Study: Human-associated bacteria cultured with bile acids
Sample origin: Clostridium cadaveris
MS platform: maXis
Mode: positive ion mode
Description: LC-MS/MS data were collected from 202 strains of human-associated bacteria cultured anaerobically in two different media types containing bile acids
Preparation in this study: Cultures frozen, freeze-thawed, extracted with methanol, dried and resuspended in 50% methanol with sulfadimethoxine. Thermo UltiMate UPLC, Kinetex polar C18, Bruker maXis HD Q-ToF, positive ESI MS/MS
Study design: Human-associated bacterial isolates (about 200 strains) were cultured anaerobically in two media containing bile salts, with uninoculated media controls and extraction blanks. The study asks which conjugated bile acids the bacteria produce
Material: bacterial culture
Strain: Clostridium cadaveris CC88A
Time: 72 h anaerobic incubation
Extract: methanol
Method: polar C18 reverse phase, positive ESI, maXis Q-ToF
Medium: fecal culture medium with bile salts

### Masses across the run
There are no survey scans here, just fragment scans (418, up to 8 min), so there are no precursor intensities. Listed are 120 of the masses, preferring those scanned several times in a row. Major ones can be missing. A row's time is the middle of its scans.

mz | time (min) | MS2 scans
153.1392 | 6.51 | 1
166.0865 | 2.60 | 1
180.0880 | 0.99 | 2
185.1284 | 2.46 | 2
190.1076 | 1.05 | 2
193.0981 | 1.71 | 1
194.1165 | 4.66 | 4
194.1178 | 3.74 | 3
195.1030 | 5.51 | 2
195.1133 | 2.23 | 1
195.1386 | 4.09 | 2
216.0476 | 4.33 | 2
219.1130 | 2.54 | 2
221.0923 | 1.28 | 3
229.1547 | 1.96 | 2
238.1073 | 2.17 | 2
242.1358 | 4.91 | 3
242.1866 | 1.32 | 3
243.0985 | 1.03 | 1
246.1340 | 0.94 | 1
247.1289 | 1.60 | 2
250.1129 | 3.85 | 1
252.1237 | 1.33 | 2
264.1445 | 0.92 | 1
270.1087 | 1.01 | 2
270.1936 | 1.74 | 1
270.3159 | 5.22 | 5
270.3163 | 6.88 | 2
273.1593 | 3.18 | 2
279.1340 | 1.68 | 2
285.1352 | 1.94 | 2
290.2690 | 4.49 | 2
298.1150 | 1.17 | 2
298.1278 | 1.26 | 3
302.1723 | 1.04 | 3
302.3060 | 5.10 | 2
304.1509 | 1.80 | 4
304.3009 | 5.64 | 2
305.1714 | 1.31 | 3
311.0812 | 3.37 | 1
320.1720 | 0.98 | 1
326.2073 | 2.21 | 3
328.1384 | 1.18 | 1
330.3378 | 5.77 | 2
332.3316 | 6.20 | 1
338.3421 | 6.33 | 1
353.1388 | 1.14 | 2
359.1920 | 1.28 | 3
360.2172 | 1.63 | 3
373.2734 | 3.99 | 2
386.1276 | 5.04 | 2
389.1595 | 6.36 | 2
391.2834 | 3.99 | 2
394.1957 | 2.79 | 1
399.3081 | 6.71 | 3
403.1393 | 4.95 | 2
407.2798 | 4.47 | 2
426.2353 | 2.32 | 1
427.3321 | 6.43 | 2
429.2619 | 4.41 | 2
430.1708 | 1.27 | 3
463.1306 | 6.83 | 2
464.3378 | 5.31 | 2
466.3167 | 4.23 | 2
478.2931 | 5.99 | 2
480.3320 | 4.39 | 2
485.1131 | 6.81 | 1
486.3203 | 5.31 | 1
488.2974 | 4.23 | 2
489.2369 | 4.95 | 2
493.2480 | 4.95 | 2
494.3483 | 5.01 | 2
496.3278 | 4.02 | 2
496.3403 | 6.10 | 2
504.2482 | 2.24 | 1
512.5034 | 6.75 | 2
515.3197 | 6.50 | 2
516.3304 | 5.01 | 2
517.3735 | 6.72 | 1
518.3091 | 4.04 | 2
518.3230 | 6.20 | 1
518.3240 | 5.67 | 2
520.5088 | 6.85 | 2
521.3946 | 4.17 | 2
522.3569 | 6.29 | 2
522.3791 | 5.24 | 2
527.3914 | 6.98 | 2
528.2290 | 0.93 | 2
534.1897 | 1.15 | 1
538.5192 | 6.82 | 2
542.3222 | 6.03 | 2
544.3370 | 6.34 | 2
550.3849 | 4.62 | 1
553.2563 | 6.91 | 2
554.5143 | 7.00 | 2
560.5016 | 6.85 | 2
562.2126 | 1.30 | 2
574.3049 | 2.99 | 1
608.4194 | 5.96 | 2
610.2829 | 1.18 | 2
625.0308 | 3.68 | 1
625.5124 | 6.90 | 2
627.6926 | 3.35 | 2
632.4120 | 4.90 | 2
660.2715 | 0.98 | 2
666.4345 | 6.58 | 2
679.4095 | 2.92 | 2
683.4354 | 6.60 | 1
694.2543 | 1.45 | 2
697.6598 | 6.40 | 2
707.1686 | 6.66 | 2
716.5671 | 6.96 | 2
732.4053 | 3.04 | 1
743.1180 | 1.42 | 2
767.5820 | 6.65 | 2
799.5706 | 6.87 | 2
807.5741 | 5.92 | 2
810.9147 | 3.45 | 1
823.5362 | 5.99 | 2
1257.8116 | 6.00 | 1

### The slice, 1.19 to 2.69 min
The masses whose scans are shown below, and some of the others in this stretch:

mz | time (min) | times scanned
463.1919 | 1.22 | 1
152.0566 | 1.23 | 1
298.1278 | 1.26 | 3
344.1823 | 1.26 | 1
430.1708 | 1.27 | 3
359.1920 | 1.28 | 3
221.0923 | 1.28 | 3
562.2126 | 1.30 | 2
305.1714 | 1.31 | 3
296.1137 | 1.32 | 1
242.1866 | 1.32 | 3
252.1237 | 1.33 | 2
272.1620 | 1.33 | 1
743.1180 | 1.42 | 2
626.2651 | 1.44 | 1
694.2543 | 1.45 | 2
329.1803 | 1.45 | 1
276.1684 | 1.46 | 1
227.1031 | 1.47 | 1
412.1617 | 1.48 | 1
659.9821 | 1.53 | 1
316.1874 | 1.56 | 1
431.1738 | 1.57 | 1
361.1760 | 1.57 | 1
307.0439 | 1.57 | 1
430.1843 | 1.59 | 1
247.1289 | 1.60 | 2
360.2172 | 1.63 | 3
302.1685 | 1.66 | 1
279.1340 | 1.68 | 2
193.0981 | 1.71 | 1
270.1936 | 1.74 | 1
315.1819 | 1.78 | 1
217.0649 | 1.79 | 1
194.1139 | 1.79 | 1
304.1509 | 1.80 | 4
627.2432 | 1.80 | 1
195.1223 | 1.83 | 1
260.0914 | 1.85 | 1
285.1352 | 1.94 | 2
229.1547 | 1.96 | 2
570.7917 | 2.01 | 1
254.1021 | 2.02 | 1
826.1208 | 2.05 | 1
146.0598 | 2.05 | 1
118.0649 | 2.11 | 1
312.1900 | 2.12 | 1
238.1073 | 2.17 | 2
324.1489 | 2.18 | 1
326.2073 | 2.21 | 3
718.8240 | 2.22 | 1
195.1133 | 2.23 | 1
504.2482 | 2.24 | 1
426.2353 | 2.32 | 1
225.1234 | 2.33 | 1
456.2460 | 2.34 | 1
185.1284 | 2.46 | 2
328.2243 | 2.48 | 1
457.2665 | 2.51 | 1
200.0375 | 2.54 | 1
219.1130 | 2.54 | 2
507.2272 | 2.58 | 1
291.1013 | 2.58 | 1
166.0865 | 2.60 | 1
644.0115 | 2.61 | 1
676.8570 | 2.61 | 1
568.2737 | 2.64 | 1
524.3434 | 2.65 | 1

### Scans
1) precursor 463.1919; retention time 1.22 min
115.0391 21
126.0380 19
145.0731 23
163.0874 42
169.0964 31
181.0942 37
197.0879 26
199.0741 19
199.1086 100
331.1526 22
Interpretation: By mass alone: 115.0391 C5H7O3+. No confident formula. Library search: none.

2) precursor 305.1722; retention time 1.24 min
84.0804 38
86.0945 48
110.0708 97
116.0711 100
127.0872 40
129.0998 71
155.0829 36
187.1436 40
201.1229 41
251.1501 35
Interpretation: By mass alone: 110.0708 C5H8N3+, 84.0804 C5H10N+. Commonly read as 110.0708 (histidine immonium), 84.0804 (lysine or pipecolate immonium), though other structures fit. No confident formula. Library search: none.

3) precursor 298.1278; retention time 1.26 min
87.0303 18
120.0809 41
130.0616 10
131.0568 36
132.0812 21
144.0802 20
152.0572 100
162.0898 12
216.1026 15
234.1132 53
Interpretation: Ion formula probably C14H20NO6+. This scan alone may not settle the call.

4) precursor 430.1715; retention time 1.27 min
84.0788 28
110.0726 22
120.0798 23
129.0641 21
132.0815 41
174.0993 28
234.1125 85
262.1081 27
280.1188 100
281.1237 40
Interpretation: Composition C19H28NO10+; not identified further. This scan alone may not settle the call.

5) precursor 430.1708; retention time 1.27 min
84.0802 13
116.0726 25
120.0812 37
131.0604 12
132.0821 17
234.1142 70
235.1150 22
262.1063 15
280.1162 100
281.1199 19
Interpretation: Composition C19H28NO10+; not identified further. This scan alone may not settle the call.

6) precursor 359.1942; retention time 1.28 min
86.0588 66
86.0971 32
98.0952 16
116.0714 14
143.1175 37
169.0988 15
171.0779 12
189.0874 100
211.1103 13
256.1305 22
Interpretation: Ion formula probably C15H27N4O6+. This scan alone may not settle the call.
Fragment ions:
- 86.0971 = C5H12N+
- 98.0952 = C6H12N+
- 143.1175 = C7H15N2O+
- 171.0779 = C10H9N3+•
- 189.0874 = C7H13N2O4+ (loss of C8H14N2O2)
- 211.1103 = C13H13N3+•
Structure candidates for C15H26N4O6 [M+H]+, most likely first:
- CCC(C)C(NC(=O)CNC(=O)CNC(=O)C(C)NC(C)=O)C(=O)O (in silico), p=0.08
- COC(=O)C(C)NC(=O)C(C)NC(=O)C(C)NC(=O)C(C)NC(C)=O, p=0.03
- none of these, p=0.89

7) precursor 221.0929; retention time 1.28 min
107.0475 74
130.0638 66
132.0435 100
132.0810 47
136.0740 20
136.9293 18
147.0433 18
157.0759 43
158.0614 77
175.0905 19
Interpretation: Composition C11H13N2O3+; not identified further. This scan alone may not settle the call.
Fragment ions:
- 130.0638 = C9H8N+ (loss of C2H5NO3)
- 132.0435 = C8H6NO+ (loss of C3H7NO2)
- 132.0810 = C9H10N+ (loss of C2H3NO3)
- 147.0433 = C9H7O2+ (loss of C2H6N2O)
- 157.0759 = C10H9N2+ (loss of CH2O2 + H2O)
Structure candidates, most likely first:
- 2-hydroxy-tryptophan, NC(Cc1c(O)[nH]c2ccccc12)C(=O)O as [M+H]+, p=0.18
- Oxindolylalanine, NC(CC1C(=O)Nc2ccccc21)C(=O)O as [M+H]+, p=0.04
- Indole-3-pyrubate, O=C(O)C(=O)Cc1c[nH]c2ccccc12 as [M+NH4]+, p=0.04
- none of these, p=0.74

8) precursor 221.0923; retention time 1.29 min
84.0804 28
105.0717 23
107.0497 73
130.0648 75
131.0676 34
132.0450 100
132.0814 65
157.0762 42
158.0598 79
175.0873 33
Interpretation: Composition C11H13N2O3+; not identified further. This scan alone may not settle the call.
Fragment ions:
- 84.0804 = C5H10N+ (loss of C6H3NO3)
- 107.0497 = C7H7O+ (loss of C4H6N2O2)
- 130.0648 = C9H8N+ (loss of C2H5NO3)
- 132.0814 = C9H10N+ (loss of C2H3NO3)
- 157.0762 = C10H9N2+ (loss of CH2O2 + H2O)
- 158.0598 = C10H8NO+ (loss of CH5NO2)
Structure candidates for C11H12N2O3 [M+H]+, most likely first:
- 2-hydroxy-tryptophan, NC(Cc1c(O)[nH]c2ccccc12)C(=O)O, p=0.14
- Oxindolylalanine, NC(CC1C(=O)Nc2ccccc21)C(=O)O, p=0.05
- none of these, p=0.81

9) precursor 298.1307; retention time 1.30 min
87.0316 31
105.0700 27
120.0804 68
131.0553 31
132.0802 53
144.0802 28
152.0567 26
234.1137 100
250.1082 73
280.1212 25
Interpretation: C14H20NO6+; most likely C14H19NO6 as [M+H]+. No structure assigned.
Fragment ions:
- 105.0700 = C8H9+ (loss of C6H11NO6)
- 120.0804 = C8H10N+ (loss of C6H10O6)
- 132.0802 = C9H10N+ (loss of C5H10O6)
- 144.0802 = C10H10N+ (loss of C4H10O6)
Structure candidates for C14H19NO6 [M+H]+, most likely first:
- O=C(O)C(Cc1ccccc1)NCC(=O)C(O)C(O)CO, p=0.22
- O=C(O)C(Cc1ccccc1)NCC1(O)OCC(O)C1O, p=0.10
- O=CC(NC(Cc1ccccc1)C(=O)O)C(O)C(O)CO (in silico), p=0.03
- none of these, p=0.65

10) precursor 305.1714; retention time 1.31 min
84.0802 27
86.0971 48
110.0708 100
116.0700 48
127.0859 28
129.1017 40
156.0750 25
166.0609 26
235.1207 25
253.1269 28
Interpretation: By mass alone: 116.0700 C5H10NO2+, 110.0708 C5H8N3+, 84.0802 C5H10N+. Commonly read as 110.0708 (histidine immonium), 84.0802 (lysine or pipecolate immonium), though other structures fit. No confident formula. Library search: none.

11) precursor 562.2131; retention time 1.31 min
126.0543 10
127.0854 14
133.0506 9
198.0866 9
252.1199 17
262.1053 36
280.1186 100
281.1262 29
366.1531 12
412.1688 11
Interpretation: Ion formula probably C24H36NO14+. This scan alone may not settle the call.

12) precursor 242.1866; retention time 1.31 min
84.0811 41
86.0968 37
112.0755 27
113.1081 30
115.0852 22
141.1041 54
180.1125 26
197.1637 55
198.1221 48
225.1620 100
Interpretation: Ion formula probably C12H24N3O2+. This scan alone may not settle the call.

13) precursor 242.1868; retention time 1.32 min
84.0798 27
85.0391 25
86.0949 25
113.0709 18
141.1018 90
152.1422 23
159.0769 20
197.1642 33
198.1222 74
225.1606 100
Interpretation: C12H24N3O2+; most likely C12H23N3O2 as [M+H]+. No structure assigned.
Fragment ions:
- 84.0798 = C5H10N+ (loss of C7H14N2O2)
- 85.0391 = C3H5N2O+ (loss of C9H19NO)
- 113.0709 = C5H9N2O+ (loss of C7H15NO)
- 141.1018 = C7H13N2O+ (loss of C5H11NO)
- 152.1422 = C10H18N+ (loss of C2H6N2O2)
- 197.1642 = C11H21N2O+ (loss of CH3NO)
- 198.1222 = C9H16N3O2+ (loss of C3H8)
Structure candidates for C12H23N3O2 [M+H]+, most likely first:
- 3-(4-aminobutyl)-6-(2-methylpropyl)piperazine-2,5-dione, CC(C)CC1NC(=O)C(CCCCN)NC1=O, p=0.27
- 3-(4-aminobutyl)-6-[(2S)-butan-2-yl]piperazine-2,5-dione, CCC(C)C1NC(=O)C(CCCCN)NC1=O (in silico), p=0.08
- none of these, p=0.65

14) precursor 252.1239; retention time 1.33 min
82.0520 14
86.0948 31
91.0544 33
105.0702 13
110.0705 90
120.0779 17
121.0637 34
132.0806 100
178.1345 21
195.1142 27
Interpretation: Ion formula probably C13H18NO4+.
Fragment ions:
- 91.0544 = C7H7+ (loss of C6H11NO4)
- 105.0702 = C8H9+ (loss of C5H9NO4)
- 121.0637 = C8H9O+ (loss of C5H9NO3)
- 132.0806 = C9H10N+ (loss of C4H8O4)
- 178.1345 = C12H18O+•

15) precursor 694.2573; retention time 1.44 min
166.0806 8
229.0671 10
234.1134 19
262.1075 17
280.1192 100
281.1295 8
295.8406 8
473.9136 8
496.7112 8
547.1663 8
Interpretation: Ion formula probably C29H44NO18+. This scan alone may not settle the call.

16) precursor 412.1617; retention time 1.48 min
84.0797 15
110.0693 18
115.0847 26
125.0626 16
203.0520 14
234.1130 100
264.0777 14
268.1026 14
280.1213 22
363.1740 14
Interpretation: No confident formula. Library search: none.

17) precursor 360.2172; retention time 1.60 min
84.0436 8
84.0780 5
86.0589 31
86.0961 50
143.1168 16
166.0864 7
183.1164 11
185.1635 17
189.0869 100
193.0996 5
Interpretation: Ion formula probably C21H30NO4+. Some main peaks are unassigned, so the spectrum may be mixed.

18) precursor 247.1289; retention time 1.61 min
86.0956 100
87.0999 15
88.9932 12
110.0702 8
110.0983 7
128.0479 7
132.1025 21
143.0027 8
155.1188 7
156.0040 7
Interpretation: C10H19N2O5+; most likely C10H18N2O5 as [M+H]+. No structure assigned. Likely class: Carboxylic acids and derivatives. This scan alone may not settle the call.
Fragment ions:
- 86.0956 = C5H12N+ (loss of C5H7NO5)
- 132.1025 = C6H14NO2+ (loss of C4H5NO3)
Structure candidates for C10H18N2O5 [M+H]+, most likely first:
- aspartylleucine, CC(C)CC(NC(=O)C(N)CC(=O)O)C(=O)O, p=0.06
- Asp-Ile, CCC(C)C(NC(=O)C(N)CC(=O)O)C(=O)O, p=0.03
- Leu-Asp, CC(C)CC(N)C(=O)NC(CC(=O)O)C(=O)O, p=0.03
- none of these, p=0.88

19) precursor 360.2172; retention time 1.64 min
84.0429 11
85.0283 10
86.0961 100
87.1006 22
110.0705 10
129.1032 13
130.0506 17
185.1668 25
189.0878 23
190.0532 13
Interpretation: Ion formula probably C21H30NO4+.

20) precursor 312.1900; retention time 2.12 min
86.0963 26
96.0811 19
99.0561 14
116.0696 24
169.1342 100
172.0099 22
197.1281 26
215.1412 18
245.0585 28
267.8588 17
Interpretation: By mass alone: 116.0696 C5H10NO2+, 96.0811 C6H10N+, 86.0963 C5H12N+. Commonly read as 86.0963 (leucine or isoleucine immonium), though other structures fit. No confident formula. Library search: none.

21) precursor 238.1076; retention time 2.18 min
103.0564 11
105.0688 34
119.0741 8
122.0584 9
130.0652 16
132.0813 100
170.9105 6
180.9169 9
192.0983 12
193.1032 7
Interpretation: C12H16NO4+; most likely C12H15NO4 as [M+H]+. No structure assigned. Likely class: Carboxylic acids and derivatives.
Fragment ions:
- 105.0688 = C8H9+ (loss of C4H7NO4)
- 130.0652 = C9H8N+ (loss of C3H8O4)
- 132.0813 = C9H10N+ (loss of C3H6O4)

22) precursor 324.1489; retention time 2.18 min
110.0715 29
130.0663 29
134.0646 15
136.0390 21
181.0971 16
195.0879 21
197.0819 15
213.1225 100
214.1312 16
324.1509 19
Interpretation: No confident formula. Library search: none.

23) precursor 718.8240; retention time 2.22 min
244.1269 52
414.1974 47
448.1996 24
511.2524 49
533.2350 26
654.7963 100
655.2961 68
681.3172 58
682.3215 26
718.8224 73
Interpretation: No confident formula. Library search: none.

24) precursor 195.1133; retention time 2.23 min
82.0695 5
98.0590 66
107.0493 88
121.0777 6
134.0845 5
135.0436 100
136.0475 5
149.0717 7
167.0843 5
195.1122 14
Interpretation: Composition C10H15N2O2+; not identified further. This scan alone may not settle the call.
Fragment ions:
- 98.0590 = C5H8NO+ (loss of C5H7NO)
- 107.0493 = C7H7O+ (loss of C3H8N2O)
- 135.0436 = C8H7O2+ (loss of C2H8N2)
- 195.1122 = C10H15N2O2+ precursor

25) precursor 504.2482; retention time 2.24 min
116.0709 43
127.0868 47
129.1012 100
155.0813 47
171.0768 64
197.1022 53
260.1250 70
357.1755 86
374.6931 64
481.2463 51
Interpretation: By mass alone: 155.0813 C7H11N2O2+, 127.0868 C6H11N2O+, 116.0709 C5H10NO2+. No confident formula. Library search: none.

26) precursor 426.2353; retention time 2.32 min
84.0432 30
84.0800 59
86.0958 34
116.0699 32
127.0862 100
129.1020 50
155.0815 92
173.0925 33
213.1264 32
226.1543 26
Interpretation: Tentatively CC(C)C(NC(=O)C1CCCN1C(=O)CN)C(=O)NCC(=O)N1CCCC1C(=O)O or a related isomer (C19H31N5O6, [M+H]+). Likely class: Polypeptides. This scan alone may not settle the call.
Fragment ions:
- 84.0800 = C5H10N+
- 86.0958 = C5H12N+
- 116.0699 = C5H10NO2+
- 127.0862 = C6H11N2O+
- 129.1020 = C6H13N2O+
- 155.0815 = C7H11N2O2+
- 173.0925 = C7H13N2O3+
- 213.1264 = C15H17O+
- 226.1543 = C11H20N3O2+

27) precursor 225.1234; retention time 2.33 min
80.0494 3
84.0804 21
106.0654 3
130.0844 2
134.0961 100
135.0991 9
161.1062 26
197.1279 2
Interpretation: Ion formula probably C11H17N2O3+.
Fragment ions:
- 84.0804 = C5H10N+ (loss of C6H7NO3)
- 134.0961 = C9H12N+ (loss of C2H5NO3)
- 161.1062 = C10H13N2+ (loss of CH2O2 + H2O)

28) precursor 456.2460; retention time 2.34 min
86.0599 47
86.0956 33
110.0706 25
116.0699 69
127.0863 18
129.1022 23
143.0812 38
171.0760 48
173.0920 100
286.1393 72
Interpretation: C20H34N5O7+; most likely C20H33N5O7 as [M+H]+. No structure assigned. Likely class: Carboxylic acids and derivatives.
Fragment ions:
- 86.0599 = C4H8NO+
- 86.0956 = C5H12N+
- 110.0706 = C5H8N3+
- 116.0699 = C5H10NO2+
- 127.0863 = C6H11N2O+
- 129.1022 = C6H13N2O+
- 143.0812 = C6H11N2O2+
- 171.0760 = C7H11N2O3+
- 173.0920 = C7H13N2O3+
- 286.1393 = C12H20N3O5+ (loss of C8H14N2O2)

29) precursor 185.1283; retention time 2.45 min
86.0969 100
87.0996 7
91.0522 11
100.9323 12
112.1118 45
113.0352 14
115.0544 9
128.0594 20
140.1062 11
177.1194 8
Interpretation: C9H17N2O2+; most likely C9H16N2O2 as [M+H]+. No structure assigned. Likely class: Carboxylic acids and derivatives.
Fragment ions:
- 86.0969 = C5H12N+ (loss of C4H5NO2)
- 112.1118 = C7H14N+ (loss of C2H3NO2)
- 113.0352 = C4H5N2O2+ (loss of C5H12)
- 140.1062 = C8H14NO+ (loss of CH3NO)
Structure candidates for C9H16N2O2 [M+H]+, most likely first:
- 3-methyl-6-(2-methylpropyl)piperazine-2,5-dione, CC(C)CC1NC(=O)C(C)NC1=O, p=0.14
- 3-[(2S)-Butan-2-yl]-6-methylpiperazine-2,5-dione, CCC(C)C1NC(=O)C(C)NC1=O, p=0.08
- none of these, p=0.78

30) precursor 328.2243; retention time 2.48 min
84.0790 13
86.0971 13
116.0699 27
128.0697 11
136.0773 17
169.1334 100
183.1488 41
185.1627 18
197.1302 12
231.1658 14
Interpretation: C16H30N3O4+; most likely C16H29N3O4 as [M+H]+. No structure assigned. This scan alone may not settle the call.
Fragment ions:
- 86.0971 = C5H12N+
- 116.0699 = C5H10NO2+
- 128.0697 = C6H10NO2+
- 169.1334 = C9H17N2O+ (loss of C7H13NO3)
- 183.1488 = C10H19N2O+ (loss of C6H11NO3)
Structure candidates for C16H29N3O4 [M+H]+, most likely first:
- Diprotin B, CC(C)CC(NC(=O)C1CCCN1C(=O)C(N)C(C)C)C(=O)O, p=0.45
- CCC(C)C(NC(=O)C1CCCN1C(=O)C(N)C(C)C)C(=O)O, p=0.28
- none of these, p=0.27

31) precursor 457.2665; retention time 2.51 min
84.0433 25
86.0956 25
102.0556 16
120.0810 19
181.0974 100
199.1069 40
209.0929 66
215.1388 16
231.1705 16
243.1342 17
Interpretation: Ion formula probably C21H37N4O7+.
Fragment ions:
- 84.0433 = C4H6NO+
- 86.0956 = C5H12N+
- 102.0556 = C4H8NO2+
- 120.0810 = C8H10N+
- 181.0974 = C9H13N2O2+
- 199.1069 = C9H15N2O3+
- 215.1388 = C10H19N2O3+
- 231.1705 = C11H23N2O3+
- 243.1342 = C11H19N2O4+

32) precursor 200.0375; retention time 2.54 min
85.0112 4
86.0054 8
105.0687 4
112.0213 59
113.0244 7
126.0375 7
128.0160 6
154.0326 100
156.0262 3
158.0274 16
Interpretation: C8H10NO3S+; most likely C8H9NO3S as [M+H]+. No structure assigned. This scan alone may not settle the call.
Fragment ions:
- 85.0112 = C4H5S+ (loss of C4H5NO3)
- 86.0054 = C3H4NS+ (loss of C5H6O3)
- 105.0687 = C8H9+ (loss of HNO3S)
- 112.0213 = C5H6NS+ (loss of C3H4O3)
- 126.0375 = C6H8NS+ (loss of C2H2O3)
- 128.0160 = C5H6NOS+ (loss of C3H4O2)
- 154.0326 = C7H8NOS+ (loss of CH2O2)
- 158.0274 = C6H8NO2S+ (loss of C2H2O)

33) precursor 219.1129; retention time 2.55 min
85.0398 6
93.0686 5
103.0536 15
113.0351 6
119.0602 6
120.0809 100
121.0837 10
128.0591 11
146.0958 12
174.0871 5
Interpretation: C12H15N2O2+; most likely C12H14N2O2 as [M+H]+. No structure assigned. Likely class: Carboxylic acids and derivatives. This scan alone may not settle the call.
Fragment ions:
- 85.0398 = C3H5N2O+ (loss of C9H10O)
- 103.0536 = C8H7+ (loss of C4H8N2O2)
- 113.0351 = C4H5N2O2+ (loss of C8H10)
- 119.0602 = C7H7N2+ (loss of C5H8O2)
- 120.0809 = C8H10N+ (loss of C4H5NO2)
- 146.0958 = C10H12N+ (loss of C2H3NO2)
Structure candidates for C12H14N2O2 [M+H]+, most likely first:
- Cyclo(L-Phe-Ala), CC1NC(=O)C(Cc2ccccc2)NC1=O, p=0.23
- none of these, p=0.77

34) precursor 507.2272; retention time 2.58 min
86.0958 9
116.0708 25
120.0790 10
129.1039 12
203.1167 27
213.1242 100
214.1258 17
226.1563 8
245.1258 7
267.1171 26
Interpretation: Ion formula probably C24H35N4O6S+.

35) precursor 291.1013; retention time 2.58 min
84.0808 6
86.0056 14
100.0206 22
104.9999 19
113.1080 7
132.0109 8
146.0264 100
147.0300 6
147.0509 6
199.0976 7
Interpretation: Ion formula probably C11H19N2O5S+. Likely class: Carboxylic acids and derivatives.
Fragment ions:
- 84.0808 = C5H10N+
- 86.0056 = C3H4NS+
- 100.0206 = C4H6NS+ (loss of C7H13NO5)
- 104.9999 = C3H5O2S+ (loss of C8H14N2O3)
- 113.1080 = C6H13N2+ (loss of C5H6O5S)
- 132.0109 = C4H6NO2S+ (loss of C7H13NO3)
- 146.0264 = C5H8NO2S+ (loss of C6H11NO3)

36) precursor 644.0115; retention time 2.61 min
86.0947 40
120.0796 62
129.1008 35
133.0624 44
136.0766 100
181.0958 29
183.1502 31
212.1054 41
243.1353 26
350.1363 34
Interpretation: No confident formula. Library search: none.

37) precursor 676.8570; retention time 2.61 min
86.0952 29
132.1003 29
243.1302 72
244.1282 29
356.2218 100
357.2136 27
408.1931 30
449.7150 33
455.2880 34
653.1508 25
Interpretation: No confident formula. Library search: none.

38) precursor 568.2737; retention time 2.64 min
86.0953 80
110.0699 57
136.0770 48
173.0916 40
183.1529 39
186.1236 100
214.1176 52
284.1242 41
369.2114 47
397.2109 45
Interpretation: By mass alone: 173.0916 C7H13N2O3+. No confident formula. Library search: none.

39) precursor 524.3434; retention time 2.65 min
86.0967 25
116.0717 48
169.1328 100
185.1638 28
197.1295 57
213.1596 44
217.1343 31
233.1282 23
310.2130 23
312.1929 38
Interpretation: By mass alone: 86.0967 C5H12N+. Commonly read as 86.0967 (leucine or isoleucine immonium), though other structures fit. No confident formula. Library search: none.

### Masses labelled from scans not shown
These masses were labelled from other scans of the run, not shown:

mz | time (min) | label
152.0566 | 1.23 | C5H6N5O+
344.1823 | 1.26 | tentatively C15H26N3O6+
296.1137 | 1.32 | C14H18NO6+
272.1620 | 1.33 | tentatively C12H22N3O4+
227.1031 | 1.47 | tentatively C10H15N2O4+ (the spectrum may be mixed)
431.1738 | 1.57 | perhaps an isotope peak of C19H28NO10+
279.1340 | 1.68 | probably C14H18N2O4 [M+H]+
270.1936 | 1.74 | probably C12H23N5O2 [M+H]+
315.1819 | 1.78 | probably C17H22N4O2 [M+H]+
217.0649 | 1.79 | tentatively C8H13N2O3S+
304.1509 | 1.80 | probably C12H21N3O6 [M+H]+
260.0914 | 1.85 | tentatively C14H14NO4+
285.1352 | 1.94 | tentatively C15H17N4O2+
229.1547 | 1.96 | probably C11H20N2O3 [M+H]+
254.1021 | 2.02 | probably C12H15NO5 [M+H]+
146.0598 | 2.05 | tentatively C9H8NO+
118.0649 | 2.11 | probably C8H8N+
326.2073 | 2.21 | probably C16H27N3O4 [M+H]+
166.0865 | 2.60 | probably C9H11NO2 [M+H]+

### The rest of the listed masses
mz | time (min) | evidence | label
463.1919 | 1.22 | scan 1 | unlabelled
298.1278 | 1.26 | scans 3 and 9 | probably C14H19NO6 [M+H]+
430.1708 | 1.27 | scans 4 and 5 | probably C19H28NO10+
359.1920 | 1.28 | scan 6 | tentatively C15H27N4O6+
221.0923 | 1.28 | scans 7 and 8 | probably C11H13N2O3+
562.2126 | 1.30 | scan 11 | tentatively C24H36NO14+
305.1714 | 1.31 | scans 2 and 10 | unlabelled
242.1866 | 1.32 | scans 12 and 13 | probably C12H23N3O2 [M+H]+
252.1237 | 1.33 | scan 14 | tentatively C13H18NO4+
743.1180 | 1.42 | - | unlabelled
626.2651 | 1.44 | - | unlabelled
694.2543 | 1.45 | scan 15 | tentatively C29H44NO18+
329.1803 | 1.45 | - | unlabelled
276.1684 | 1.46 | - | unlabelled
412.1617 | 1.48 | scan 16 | unlabelled
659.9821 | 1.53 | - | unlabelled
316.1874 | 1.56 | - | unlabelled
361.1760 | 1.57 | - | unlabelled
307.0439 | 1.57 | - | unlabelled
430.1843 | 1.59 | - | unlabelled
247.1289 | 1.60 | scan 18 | probably C10H18N2O5 [M+H]+
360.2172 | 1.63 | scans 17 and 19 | tentatively C21H30NO4+ (the spectrum may be mixed)
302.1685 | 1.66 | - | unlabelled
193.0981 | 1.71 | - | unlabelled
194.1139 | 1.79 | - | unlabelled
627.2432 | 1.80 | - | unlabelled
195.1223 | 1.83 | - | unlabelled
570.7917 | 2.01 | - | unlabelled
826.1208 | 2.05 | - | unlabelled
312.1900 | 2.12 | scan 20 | unlabelled
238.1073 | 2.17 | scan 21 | probably C12H15NO4 [M+H]+
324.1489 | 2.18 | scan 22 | unlabelled
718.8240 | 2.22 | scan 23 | unlabelled
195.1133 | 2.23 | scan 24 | probably C10H15N2O2+
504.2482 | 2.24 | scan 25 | unlabelled
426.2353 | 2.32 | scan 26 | tentatively CC(C)C(NC(=O)C1CCCN1C(=O)CN)C(=O)NCC(=O)N1CCCC1C(=O)O or an isomer, C19H31N5O6 [M+H]+
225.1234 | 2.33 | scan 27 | tentatively C11H17N2O3+
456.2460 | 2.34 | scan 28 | probably C20H33N5O7 [M+H]+
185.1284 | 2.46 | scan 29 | probably C9H16N2O2 [M+H]+
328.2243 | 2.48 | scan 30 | probably C16H29N3O4 [M+H]+
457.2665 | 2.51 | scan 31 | tentatively C21H37N4O7+
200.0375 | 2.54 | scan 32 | probably C8H9NO3S [M+H]+
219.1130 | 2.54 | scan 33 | probably C12H14N2O2 [M+H]+
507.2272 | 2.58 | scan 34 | tentatively C24H35N4O6S+
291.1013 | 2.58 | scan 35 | tentatively C11H19N2O5S+
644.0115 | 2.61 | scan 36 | unlabelled
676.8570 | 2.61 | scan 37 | unlabelled
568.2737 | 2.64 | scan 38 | unlabelled
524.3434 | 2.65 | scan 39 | unlabelled